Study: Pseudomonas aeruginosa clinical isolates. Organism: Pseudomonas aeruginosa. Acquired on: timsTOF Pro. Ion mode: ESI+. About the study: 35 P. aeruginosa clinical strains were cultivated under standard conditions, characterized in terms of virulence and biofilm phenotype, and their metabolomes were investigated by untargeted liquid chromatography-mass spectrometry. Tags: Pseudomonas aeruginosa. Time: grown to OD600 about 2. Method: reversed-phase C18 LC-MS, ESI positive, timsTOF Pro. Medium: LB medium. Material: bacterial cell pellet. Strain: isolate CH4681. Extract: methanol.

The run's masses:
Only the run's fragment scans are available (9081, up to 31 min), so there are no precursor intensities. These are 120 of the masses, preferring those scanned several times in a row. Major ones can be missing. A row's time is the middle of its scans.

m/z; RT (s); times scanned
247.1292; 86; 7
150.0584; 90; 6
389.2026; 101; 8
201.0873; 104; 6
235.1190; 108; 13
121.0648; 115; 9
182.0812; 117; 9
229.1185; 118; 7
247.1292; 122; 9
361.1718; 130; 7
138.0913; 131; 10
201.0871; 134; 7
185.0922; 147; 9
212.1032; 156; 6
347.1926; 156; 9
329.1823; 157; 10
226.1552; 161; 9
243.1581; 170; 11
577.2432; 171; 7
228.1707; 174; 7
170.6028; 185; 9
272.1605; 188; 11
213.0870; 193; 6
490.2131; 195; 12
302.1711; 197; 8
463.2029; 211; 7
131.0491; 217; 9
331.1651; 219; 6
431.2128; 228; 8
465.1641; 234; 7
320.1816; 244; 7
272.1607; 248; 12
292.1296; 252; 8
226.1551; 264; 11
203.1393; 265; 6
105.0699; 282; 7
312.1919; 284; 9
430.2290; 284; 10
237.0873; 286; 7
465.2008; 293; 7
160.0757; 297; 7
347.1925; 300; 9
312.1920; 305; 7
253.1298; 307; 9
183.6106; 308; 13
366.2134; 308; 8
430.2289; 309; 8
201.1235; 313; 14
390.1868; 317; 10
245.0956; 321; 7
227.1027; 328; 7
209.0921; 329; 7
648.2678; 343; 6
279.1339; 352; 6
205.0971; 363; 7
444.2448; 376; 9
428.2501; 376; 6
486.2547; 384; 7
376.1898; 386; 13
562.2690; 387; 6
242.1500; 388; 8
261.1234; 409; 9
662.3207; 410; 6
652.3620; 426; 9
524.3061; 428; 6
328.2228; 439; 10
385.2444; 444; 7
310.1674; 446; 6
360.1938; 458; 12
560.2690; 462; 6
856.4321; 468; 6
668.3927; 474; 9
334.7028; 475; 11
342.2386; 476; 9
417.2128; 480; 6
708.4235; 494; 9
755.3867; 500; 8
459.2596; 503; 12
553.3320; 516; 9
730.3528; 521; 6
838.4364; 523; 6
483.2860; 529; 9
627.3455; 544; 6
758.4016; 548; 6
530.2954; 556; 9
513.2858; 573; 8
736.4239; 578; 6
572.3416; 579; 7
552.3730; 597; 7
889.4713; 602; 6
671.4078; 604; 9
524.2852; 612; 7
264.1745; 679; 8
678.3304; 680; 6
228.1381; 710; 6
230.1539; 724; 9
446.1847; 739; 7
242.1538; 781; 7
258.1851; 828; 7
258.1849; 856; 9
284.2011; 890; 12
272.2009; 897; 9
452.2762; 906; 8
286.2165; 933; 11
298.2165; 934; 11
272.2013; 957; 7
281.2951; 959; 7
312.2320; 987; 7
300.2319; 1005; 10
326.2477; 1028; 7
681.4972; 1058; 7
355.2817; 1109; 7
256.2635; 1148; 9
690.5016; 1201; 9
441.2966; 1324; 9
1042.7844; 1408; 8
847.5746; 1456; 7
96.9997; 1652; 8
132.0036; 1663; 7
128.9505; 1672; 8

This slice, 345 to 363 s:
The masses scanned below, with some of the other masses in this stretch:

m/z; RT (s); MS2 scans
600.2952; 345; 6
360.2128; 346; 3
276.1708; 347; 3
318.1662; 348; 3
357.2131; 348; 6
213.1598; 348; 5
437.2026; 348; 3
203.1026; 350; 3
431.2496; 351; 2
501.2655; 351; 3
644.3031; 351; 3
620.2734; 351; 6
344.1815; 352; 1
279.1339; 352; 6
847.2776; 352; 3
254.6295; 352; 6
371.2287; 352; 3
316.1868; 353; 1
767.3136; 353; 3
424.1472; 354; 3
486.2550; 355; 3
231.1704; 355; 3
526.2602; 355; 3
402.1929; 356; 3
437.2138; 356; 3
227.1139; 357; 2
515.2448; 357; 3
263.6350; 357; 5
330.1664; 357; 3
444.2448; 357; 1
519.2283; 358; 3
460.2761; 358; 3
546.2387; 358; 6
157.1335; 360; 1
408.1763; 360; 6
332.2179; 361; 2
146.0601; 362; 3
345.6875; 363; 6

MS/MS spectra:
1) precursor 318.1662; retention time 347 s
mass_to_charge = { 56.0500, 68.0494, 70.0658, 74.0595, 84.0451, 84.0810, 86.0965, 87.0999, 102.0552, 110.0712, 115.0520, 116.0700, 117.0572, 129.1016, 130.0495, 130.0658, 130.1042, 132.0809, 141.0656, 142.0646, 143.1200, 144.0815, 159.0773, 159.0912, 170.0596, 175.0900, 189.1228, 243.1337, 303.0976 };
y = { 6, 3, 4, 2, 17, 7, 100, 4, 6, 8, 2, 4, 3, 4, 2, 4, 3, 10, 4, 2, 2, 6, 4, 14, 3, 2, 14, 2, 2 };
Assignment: C13H24N3O6+; most likely C13H23N3O6 as [M+H]+. No structure assigned. (p = 0.97).
Peak assignments: 56.0500: C3H6N+; 70.0658: C4H8N+; 84.0451: C4H6NO+; 84.0810: C5H10N+; 86.0965: C5H12N+; 102.0552: C4H8NO2+; 110.0712: C5H8N3+; 116.0700: C5H10NO2+; 130.0658: C9H8N+; 132.0809: C9H10N+; 144.0815: C10H10N+; 159.0773: C6H11N2O3+; 159.0912: C10H11N2+; 189.1228: C8H17N2O3+

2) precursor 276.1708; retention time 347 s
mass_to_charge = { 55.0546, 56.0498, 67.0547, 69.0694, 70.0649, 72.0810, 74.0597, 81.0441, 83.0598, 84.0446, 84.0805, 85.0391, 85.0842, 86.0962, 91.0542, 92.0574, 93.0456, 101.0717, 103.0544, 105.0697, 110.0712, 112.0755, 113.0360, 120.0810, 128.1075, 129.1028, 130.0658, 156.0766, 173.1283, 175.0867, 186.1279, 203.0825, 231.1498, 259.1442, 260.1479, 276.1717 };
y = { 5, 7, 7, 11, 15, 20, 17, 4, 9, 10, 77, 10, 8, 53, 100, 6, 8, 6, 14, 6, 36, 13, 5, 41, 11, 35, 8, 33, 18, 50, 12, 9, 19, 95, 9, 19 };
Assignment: Tentative composition C15H22N3O2+. (p = 0.52).
Candidates for C15H21N3O2 [M+H]+, with the chance of each: 3-(4-aminobutyl)-6-benzylpiperazine-2,5-dione, NCCCCC1NC(=O)C(Cc2ccccc2)NC1=O 0.25; none of these 0.75
Peak assignments: 55.0546: C4H7+; 56.0498: C3H6N+; 67.0547: C5H7+; 69.0694: C5H9+; 70.0649: C4H8N+; 72.0810: C4H10N+; 74.0597: C3H8NO+; 81.0441: C4H5N2+; 83.0598: C4H7N2+; 84.0446: C4H6NO+; 84.0805: C5H10N+; 85.0391: C3H5N2O+; 86.0962: C5H12N+; 91.0542: C7H7+; 93.0456: C5H5N2+; 101.0717: C4H9N2O+; 103.0544: C8H7+; 105.0697: C8H9+; 110.0712: C5H8N3+; 112.0755: C6H10NO+; 120.0810: C8H10N+; 128.1075: C7H14NO+; 129.1028: C6H13N2O+; 130.0658: C9H8N+; 156.0766: C6H10N3O2+; 173.1283: C8H17N2O2+; 175.0867: C10H11N2O+; 186.1279: C13H16N+ (loss of C2H6N2O2); 231.1498: C14H19N2O+ (loss of CH3NO); 259.1442: C15H19N2O2+ (loss of NH3); 276.1717: precursor

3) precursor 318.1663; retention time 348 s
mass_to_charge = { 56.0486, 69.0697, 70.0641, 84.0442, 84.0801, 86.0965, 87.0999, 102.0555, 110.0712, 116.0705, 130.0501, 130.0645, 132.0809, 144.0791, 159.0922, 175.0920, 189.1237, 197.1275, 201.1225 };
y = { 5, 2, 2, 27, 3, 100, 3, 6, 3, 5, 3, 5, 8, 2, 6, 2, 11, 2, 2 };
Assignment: C13H24N3O6+; most likely C13H23N3O6 as [M+H]+. No structure assigned. (p = 0.98).
Peak assignments: 56.0486: C3H6N+; 84.0442: C4H6NO+; 86.0965: C5H12N+; 102.0555: C4H8NO2+; 116.0705: C5H10NO2+; 130.0645: C9H8N+; 132.0809: C9H10N+; 159.0922: C10H11N2+; 189.1237: C8H17N2O3+

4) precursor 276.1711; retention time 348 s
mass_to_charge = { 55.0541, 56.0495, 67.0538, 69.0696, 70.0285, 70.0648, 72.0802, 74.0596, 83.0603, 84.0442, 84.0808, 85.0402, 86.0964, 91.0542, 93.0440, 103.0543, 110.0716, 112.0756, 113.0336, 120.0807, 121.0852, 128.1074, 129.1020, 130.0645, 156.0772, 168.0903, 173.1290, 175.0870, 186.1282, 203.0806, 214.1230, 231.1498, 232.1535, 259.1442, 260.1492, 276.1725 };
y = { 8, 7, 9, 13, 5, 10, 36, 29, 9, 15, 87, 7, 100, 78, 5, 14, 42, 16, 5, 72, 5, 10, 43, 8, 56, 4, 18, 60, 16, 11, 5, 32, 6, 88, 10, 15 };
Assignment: Composition C15H22N3O2+; not identified further. (p = 1.00). Class: Carboxylic acids and derivatives.
Candidates for C15H21N3O2 [M+H]+, with the chance of each: 3-(4-aminobutyl)-6-benzylpiperazine-2,5-dione, NCCCCC1NC(=O)C(Cc2ccccc2)NC1=O 0.41; none of these 0.59
Peak assignments: 55.0541: C4H7+; 56.0495: C3H6N+; 67.0538: C5H7+; 69.0696: C5H9+; 70.0285: C3H4NO+; 70.0648: C4H8N+; 72.0802: C4H10N+; 74.0596: C3H8NO+; 83.0603: C4H7N2+; 84.0442: C4H6NO+; 84.0808: C5H10N+; 85.0402: C3H5N2O+; 86.0964: C5H12N+; 91.0542: C7H7+; 93.0440: C5H5N2+; 103.0543: C8H7+; 110.0716: C5H8N3+; 112.0756: C6H10NO+; 113.0336: C4H5N2O2+; 120.0807: C8H10N+; 128.1074: C7H14NO+; 129.1020: C6H13N2O+; 130.0645: C9H8N+; 156.0772: C6H10N3O2+; 173.1290: C8H17N2O2+; 175.0870: C10H11N2O+; 186.1282: C13H16N+ (loss of C2H6N2O2); 203.0806: C11H11N2O2+ (loss of C4H11N); 214.1230: C14H16NO+ (loss of CH6N2O); 231.1498: C14H19N2O+ (loss of CH3NO); 259.1442: C15H19N2O2+ (loss of NH3); 276.1725: precursor

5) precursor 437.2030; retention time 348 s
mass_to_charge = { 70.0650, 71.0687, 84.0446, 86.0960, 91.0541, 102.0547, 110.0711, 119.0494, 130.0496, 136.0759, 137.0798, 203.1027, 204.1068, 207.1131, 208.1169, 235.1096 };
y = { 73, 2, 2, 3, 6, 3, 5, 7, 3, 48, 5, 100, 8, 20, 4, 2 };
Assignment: C20H29N4O7+; most likely C20H28N4O7 as [M+H]+. No structure assigned. (p = 1.00). Class: Polypeptides.
Candidates for C20H28N4O7 [M+H]+, with the chance of each: CC(NC(=O)C(N)Cc1ccc(O)cc1)C(=O)N1CCCC1C(=O)NC(CO)C(=O)O (in silico) 0.10; CC(N)C(=O)NC(Cc1ccc(O)cc1)C(=O)N1CCCC1C(=O)NC(CO)C(=O)O (in silico) 0.06; none of these 0.84
Peak assignments: 70.0650: C4H8N+; 91.0541: C7H7+; 110.0711: C5H8N3+; 119.0494: C8H7O+; 136.0759: C8H10NO+; 203.1027: C8H15N2O4+; 207.1131: C11H15N2O2+

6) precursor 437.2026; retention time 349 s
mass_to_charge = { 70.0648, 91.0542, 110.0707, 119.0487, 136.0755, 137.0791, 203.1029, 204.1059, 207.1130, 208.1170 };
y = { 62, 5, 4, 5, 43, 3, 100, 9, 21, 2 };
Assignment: C20H29N4O7+; most likely C20H28N4O7 as [M+H]+. No structure assigned. (p = 1.00). Class: Polypeptides.
Candidates for C20H28N4O7 [M+H]+, with the chance of each: CC(NC(=O)C(N)Cc1ccc(O)cc1)C(=O)N1CCCC1C(=O)NC(CO)C(=O)O (in silico) 0.10; CC(N)C(=O)NC(Cc1ccc(O)cc1)C(=O)N1CCCC1C(=O)NC(CO)C(=O)O (in silico) 0.06; none of these 0.84
Peak assignments: 70.0648: C4H8N+; 91.0542: C7H7+; 110.0707: C5H8N3+; 119.0487: C8H7O+; 136.0755: C8H10NO+; 203.1029: C8H15N2O4+; 207.1130: C11H15N2O2+

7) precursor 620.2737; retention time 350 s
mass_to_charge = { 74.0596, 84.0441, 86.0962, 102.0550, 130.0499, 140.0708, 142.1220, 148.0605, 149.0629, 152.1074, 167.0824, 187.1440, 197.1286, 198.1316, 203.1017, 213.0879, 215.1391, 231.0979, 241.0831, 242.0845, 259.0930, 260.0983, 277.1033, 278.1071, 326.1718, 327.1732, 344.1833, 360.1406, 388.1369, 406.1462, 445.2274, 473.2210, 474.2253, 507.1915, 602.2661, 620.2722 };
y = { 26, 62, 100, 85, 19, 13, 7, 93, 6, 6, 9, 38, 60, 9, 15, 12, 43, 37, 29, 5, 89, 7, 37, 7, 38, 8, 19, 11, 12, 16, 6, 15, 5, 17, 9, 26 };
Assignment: Best formula C30H34FN9O5 as [M+H]+; not identified further.
Peak assignments: 74.0596: C3H8NO+; 84.0441: C4H6NO+; 86.0962: C5H12N+; 102.0550: C4H8NO2+; 130.0499: C5H8NO3+; 142.1220: C8H16NO+; 148.0605: C5H10NO4+; 187.1440: C9H19N2O2+; 215.1391: C10H19N2O3+; 241.0831: C11H9N6O+; 259.0930: C11H11N6O2+; 360.1406: C15H18N7O4+; 388.1369: C16H18N7O5+; 620.2722: precursor

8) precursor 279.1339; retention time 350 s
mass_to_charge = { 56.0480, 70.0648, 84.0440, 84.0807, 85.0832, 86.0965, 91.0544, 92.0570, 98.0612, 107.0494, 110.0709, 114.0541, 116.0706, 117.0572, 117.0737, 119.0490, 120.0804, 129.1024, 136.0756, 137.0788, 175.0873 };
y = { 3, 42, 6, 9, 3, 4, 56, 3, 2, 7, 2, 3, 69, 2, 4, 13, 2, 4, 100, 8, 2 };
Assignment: Level 2: tyrosyl-proline | C14H18N2O4 | [M+H]+ | NC(Cc1ccc(O)cc1)C(=O)N1CCCC1C(=O)O. Compound class: Carboxylic acids and derivatives.
Peak assignments: 70.0648: C4H8N+ pyrrolinium (proline/pyrrolidine immonium); 84.0440: C4H6NO+; 84.0807: C5H10N+; 86.0965: C5H12N+; 91.0544: C7H7+ benzyl/tropylium; 114.0541: C5H8NO2+ from *N1CCCC1C(=O)O; 116.0706: C5H10NO2+ from *N1CCCC1C(=O)O; 119.0490: C8H7O+; 120.0804: C8H10N+ phenylalanine immonium; 136.0756: C8H10NO+ tyrosine immonium

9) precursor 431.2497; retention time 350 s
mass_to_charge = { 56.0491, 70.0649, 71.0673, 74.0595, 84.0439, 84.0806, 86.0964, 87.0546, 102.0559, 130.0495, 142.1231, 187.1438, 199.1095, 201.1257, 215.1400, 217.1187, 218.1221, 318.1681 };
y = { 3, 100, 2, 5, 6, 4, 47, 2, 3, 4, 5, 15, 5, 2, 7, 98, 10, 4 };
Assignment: C19H35N4O7+; most likely C19H34N4O7 as [M+H]+. No structure assigned. (p = 0.98).
Candidates for C19H34N4O7 [M+H]+, with the chance of each: CCC(C)C(N)C(=O)NC(C(=O)N1CCCC1C(=O)NC(C(=O)O)C(C)O)C(C)O (in silico) 0.20; none of these 0.80
Peak assignments: 70.0649: C4H8N+; 74.0595: C3H8NO+; 84.0439: C4H6NO+; 84.0806: C5H10N+; 86.0964: C5H12N+; 130.0495: C5H8NO3+; 142.1231: C8H16NO+; 187.1438: C9H19N2O2+; 217.1187: C9H17N2O4+

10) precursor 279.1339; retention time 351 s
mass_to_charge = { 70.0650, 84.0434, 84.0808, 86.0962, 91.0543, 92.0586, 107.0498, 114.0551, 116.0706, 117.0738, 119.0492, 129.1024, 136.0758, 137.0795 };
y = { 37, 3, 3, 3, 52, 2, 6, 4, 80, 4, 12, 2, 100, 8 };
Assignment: tyrosyl-proline, C14H18N2O4, [M+H]+, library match (level 2). SMILES NC(Cc1ccc(O)cc1)C(=O)N1CCCC1C(=O)O.
Peak assignments: 70.0650: C4H8N+ pyrrolinium (proline/pyrrolidine immonium); 84.0808: C5H10N+; 86.0962: C5H12N+; 91.0543: C7H7+ benzyl/tropylium; 114.0551: C5H8NO2+ from *N1CCCC1C(=O)O; 116.0706: C5H10NO2+ from *N1CCCC1C(=O)O; 119.0492: C8H7O+; 136.0758: C8H10NO+ tyrosine immonium

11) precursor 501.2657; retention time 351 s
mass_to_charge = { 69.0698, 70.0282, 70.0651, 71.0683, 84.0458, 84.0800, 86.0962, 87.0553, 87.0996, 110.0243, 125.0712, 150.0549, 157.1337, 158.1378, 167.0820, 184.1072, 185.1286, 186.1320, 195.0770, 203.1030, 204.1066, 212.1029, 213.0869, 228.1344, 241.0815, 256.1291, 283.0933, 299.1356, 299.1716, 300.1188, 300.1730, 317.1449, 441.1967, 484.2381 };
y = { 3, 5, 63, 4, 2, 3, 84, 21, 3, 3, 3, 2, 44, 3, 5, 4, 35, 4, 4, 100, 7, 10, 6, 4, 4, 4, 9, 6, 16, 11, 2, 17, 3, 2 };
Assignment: C21H37N6O8+; most likely C21H36N6O8 as [M+H]+. No structure assigned. (p = 0.98).
Candidates for C21H36N6O8 [M+H]+, with the chance of each: CC(C)CC(NC(=O)C(C)N)C(=O)NC(CC(N)=O)C(=O)N1CCCC1C(=O)NC(CO)C(=O)O (in silico) 0.16; CC(C)CC(NC(=O)C(C)N)C(=O)NC(CC(N)=O)C(=O)NC(CO)C(=O)N1CCCC1C(=O)O 0.03; none of these 0.81
Peak assignments: 70.0282: C3H4NO+; 70.0651: C4H8N+; 86.0962: C5H12N+; 87.0553: C3H7N2O+; 157.1337: C8H17N2O+; 167.0820: C8H11N2O2+; 185.1286: C9H17N2O2+; 212.1029: C9H14N3O3+; 213.0869: C9H13N2O4+; 228.1344: C10H18N3O3+; 241.0815: C10H13N2O5+; 283.0933: C12H15N2O6+; 299.1356: C12H19N4O5+; 299.1716: C13H23N4O4+; 300.1188: C12H18N3O6+; 317.1449: C12H21N4O6+

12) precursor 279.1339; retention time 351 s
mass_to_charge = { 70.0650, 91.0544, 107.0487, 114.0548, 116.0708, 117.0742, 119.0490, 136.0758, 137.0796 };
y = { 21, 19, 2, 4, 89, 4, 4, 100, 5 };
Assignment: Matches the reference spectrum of tyrosyl-proline. Formula C14H18N2O4, ion [M+H]+, structure NC(Cc1ccc(O)cc1)C(=O)N1CCCC1C(=O)O. (Organic acids and derivatives > Carboxylic acids and derivatives).
Peak assignments: 70.0650: C4H8N+ pyrrolinium (proline/pyrrolidine immonium); 91.0544: C7H7+ benzyl/tropylium; 114.0548: C5H8NO2+ from *N1CCCC1C(=O)O; 116.0708: C5H10NO2+ from *N1CCCC1C(=O)O; 119.0490: C8H7O+; 136.0758: C8H10NO+ tyrosine immonium

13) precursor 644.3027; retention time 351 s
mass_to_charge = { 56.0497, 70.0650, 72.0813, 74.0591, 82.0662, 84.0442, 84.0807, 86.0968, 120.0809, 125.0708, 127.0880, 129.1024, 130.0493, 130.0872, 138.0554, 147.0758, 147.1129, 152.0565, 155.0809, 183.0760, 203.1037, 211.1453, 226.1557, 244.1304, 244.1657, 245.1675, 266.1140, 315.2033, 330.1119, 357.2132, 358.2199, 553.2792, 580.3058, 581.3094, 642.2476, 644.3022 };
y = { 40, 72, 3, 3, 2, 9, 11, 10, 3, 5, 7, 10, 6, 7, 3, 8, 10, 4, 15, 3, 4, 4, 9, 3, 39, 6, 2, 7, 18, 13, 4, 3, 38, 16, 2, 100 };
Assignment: Low-mass fragments fit 147.1129 C6H15N2O2+, 147.0758 C5H11N2O3+, 129.1024 C6H13N2O+, 125.0708 C6H9N2O+, 86.0968 C5H12N+, 84.0807 C5H10N+, 84.0442 C4H6NO+, 70.0650 C4H8N+, 56.0497 C3H6N+. Often a marker: 84.0807 (lysine or pipecolate immonium), 70.0650 (proline immonium); isomers are possible.

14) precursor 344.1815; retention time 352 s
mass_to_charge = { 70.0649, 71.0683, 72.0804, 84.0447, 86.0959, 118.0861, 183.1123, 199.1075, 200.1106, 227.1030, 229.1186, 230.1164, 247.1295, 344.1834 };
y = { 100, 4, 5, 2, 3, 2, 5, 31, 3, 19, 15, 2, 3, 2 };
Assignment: C15H26N3O6+; most likely C15H25N3O6 as [M+H]+. No structure assigned. (p = 1.00). Class: Carboxylic acids and derivatives.
Candidates for C15H25N3O6 [M+H]+, with the chance of each: Pro-Glu-Val, CC(C)C(NC(=O)C(CCC(=O)O)NC(=O)C1CCCN1)C(=O)O 0.59; none of these 0.41
Peak assignments: 70.0649: C4H8N+; 72.0804: C4H10N+; 183.1123: C9H15N2O2+; 199.1075: C9H15N2O3+; 227.1030: C10H15N2O4+; 229.1186: C10H17N2O4+; 344.1834: precursor

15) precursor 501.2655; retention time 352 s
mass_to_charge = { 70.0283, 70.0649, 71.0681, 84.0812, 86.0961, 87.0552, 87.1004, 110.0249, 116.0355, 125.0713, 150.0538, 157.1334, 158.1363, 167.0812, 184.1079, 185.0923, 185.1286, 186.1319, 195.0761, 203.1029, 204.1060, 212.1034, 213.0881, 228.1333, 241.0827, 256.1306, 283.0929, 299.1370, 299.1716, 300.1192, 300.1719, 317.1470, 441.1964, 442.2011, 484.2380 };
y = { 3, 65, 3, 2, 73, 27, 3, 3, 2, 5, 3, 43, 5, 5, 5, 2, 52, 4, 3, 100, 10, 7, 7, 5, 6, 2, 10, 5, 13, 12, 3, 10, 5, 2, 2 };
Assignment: C21H37N6O8+; most likely C21H36N6O8 as [M+H]+. No structure assigned. (p = 0.98). Class: Polypeptides.
Candidates for C21H36N6O8 [M+H]+, with the chance of each: CC(C)CC(NC(=O)C(C)N)C(=O)NC(CC(N)=O)C(=O)N1CCCC1C(=O)NC(CO)C(=O)O (in silico) 0.16; CC(C)CC(NC(=O)C(C)N)C(=O)NC(CC(N)=O)C(=O)NC(CO)C(=O)N1CCCC1C(=O)O 0.03; none of these 0.81
Peak assignments: 70.0649: C4H8N+; 86.0961: C5H12N+; 87.0552: C3H7N2O+; 125.0713: C6H9N2O+; 157.1334: C8H17N2O+; 167.0812: C8H11N2O2+; 184.1079: C8H14N3O2+; 185.1286: C9H17N2O2+; 212.1034: C9H14N3O3+; 213.0881: C10H9N6+; 283.0929: C12H15N2O6+; 299.1716: C13H23N4O4+; 300.1192: C12H18N3O6+; 441.1964: C19H29N4O8+ (loss of C2H8N2)

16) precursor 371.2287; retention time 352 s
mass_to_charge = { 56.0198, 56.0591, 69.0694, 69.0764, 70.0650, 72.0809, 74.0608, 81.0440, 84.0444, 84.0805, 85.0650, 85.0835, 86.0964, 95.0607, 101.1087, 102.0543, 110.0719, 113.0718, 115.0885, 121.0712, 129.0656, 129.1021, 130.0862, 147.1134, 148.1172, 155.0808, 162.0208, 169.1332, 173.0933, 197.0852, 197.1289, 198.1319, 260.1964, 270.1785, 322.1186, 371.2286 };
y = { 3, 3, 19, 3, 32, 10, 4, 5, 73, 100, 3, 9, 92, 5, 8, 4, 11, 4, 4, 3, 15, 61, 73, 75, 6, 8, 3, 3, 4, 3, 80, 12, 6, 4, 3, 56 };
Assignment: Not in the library, but it fragments like PyroGlu-Pro-Lys (NCCCCC(NC(=O)C1CCCN1C(=O)C1CCC(=O)N1)C(=O)O) offset by +16.0313 = +CH4. That gives C17H30N4O5 ([M+H]+). The link is tentative.
Peak assignments: 70.0650: C4H8N+; 84.0444: C4H6NO+; 84.0805: C5H10N+; 86.0964: C5H12N+; 129.1021: C6H13N2O+; 130.0862: C6H12NO2+; 147.1134: C6H15N2O2+; 197.1289: C10H17N2O2+; 260.1964: C12H26N3O3+; 371.2286: precursor

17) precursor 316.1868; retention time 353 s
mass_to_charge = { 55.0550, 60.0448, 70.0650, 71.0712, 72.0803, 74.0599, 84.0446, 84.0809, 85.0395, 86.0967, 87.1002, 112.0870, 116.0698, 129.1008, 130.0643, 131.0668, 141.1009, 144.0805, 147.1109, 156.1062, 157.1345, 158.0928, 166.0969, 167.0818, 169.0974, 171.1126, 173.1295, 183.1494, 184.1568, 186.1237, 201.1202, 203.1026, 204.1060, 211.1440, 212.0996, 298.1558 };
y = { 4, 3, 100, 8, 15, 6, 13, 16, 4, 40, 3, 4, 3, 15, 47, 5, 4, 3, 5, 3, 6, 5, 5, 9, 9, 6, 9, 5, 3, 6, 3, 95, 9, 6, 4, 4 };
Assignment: [M+H]+ of C14H25N3O5; a weak lead is Ile-Pro-Ser, CCC(C)C(N)C(=O)N1CCCC1C(=O)NC(CO)C(=O)O or something close to it. (p = 0.50). Class: Polypeptides.
Peak assignments: 70.0650: C4H8N+; 72.0803: C4H10N+; 74.0599: C3H8NO+; 84.0446: C4H6NO+; 84.0809: C5H10N+; 85.0395: C3H5N2O+; 86.0967: C5H12N+; 112.0870: C5H10N3+; 130.0643: C9H8N+; 157.1345: C8H17N2O+; 158.0928: C6H12N3O2+; 166.0969: C8H12N3O+; 167.0818: C8H11N2O2+; 169.0974: C8H13N2O2+; 171.1126: C8H15N2O2+; 183.1494: C10H19N2O+; 186.1237: C8H16N3O2+; 203.1026: C8H15N2O4+; 211.1440: C11H19N2O2+

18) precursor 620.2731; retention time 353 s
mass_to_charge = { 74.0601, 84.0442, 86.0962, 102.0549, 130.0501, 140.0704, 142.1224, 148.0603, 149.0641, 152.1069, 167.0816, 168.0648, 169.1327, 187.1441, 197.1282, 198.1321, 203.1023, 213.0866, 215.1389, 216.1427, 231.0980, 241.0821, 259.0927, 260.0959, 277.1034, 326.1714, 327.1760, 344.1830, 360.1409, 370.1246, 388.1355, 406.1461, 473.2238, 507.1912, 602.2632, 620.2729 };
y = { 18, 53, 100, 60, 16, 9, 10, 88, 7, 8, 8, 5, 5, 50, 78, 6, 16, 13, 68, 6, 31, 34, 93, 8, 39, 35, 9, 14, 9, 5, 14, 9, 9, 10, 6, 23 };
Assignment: Low-mass fragments fit 167.0816 C8H11N2O2+, 152.1069 C9H14NO+, 148.0603 C5H10NO4+, 142.1224 C8H16NO+, 140.0704 C7H10NO2+, 130.0501 C5H8NO3+, 102.0549 C4H8NO2+, 86.0962 C5H12N+, 84.0442 C4H6NO+, 74.0601 C3H8NO+. Often a marker: 86.0962 (leucine or isoleucine immonium), 84.0442 (glutamate or glutamine fragment); isomers are possible.

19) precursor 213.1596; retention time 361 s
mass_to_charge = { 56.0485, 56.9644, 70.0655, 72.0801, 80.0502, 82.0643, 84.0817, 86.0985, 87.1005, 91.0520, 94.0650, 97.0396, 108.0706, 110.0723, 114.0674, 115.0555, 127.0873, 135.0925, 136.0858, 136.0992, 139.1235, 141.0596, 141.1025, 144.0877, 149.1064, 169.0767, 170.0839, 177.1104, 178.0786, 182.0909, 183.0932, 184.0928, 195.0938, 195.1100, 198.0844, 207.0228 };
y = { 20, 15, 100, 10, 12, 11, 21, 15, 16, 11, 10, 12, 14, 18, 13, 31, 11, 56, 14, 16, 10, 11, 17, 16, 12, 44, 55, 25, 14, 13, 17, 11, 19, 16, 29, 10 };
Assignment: Tentative composition C11H21N2O2+.

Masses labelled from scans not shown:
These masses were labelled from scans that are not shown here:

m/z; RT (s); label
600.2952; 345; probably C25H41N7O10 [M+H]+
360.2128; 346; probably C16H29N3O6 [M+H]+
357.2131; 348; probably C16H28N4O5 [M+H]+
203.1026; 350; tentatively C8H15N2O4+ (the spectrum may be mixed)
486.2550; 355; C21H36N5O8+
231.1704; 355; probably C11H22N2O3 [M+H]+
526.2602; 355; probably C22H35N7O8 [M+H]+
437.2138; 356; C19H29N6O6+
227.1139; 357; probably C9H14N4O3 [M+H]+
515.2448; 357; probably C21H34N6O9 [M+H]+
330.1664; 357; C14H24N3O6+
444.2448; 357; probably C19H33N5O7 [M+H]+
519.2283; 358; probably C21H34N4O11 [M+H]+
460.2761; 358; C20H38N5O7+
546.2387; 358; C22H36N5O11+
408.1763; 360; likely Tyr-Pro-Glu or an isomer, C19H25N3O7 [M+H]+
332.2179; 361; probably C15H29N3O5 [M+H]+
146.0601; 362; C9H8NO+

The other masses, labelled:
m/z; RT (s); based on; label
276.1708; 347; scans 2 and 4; tentatively C15H22N3O2+
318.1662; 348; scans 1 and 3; probably C13H23N3O6 [M+H]+
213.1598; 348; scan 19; tentatively C11H21N2O2+
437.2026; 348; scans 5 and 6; probably C20H28N4O7 [M+H]+
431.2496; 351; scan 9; probably C19H34N4O7 [M+H]+
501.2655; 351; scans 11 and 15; probably C21H36N6O8 [M+H]+
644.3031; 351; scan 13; unknown
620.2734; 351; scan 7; probably C30H34FN9O5 [M+H]+
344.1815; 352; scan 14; probably C15H25N3O6 [M+H]+
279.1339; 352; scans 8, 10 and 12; putatively tyrosyl-proline, C14H18N2O4 [M+H]+
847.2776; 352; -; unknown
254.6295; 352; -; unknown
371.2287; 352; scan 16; probably C17H30N4O5 [M+H]+
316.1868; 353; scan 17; tentatively Ile-Pro-Ser or an isomer, C14H25N3O5 [M+H]+
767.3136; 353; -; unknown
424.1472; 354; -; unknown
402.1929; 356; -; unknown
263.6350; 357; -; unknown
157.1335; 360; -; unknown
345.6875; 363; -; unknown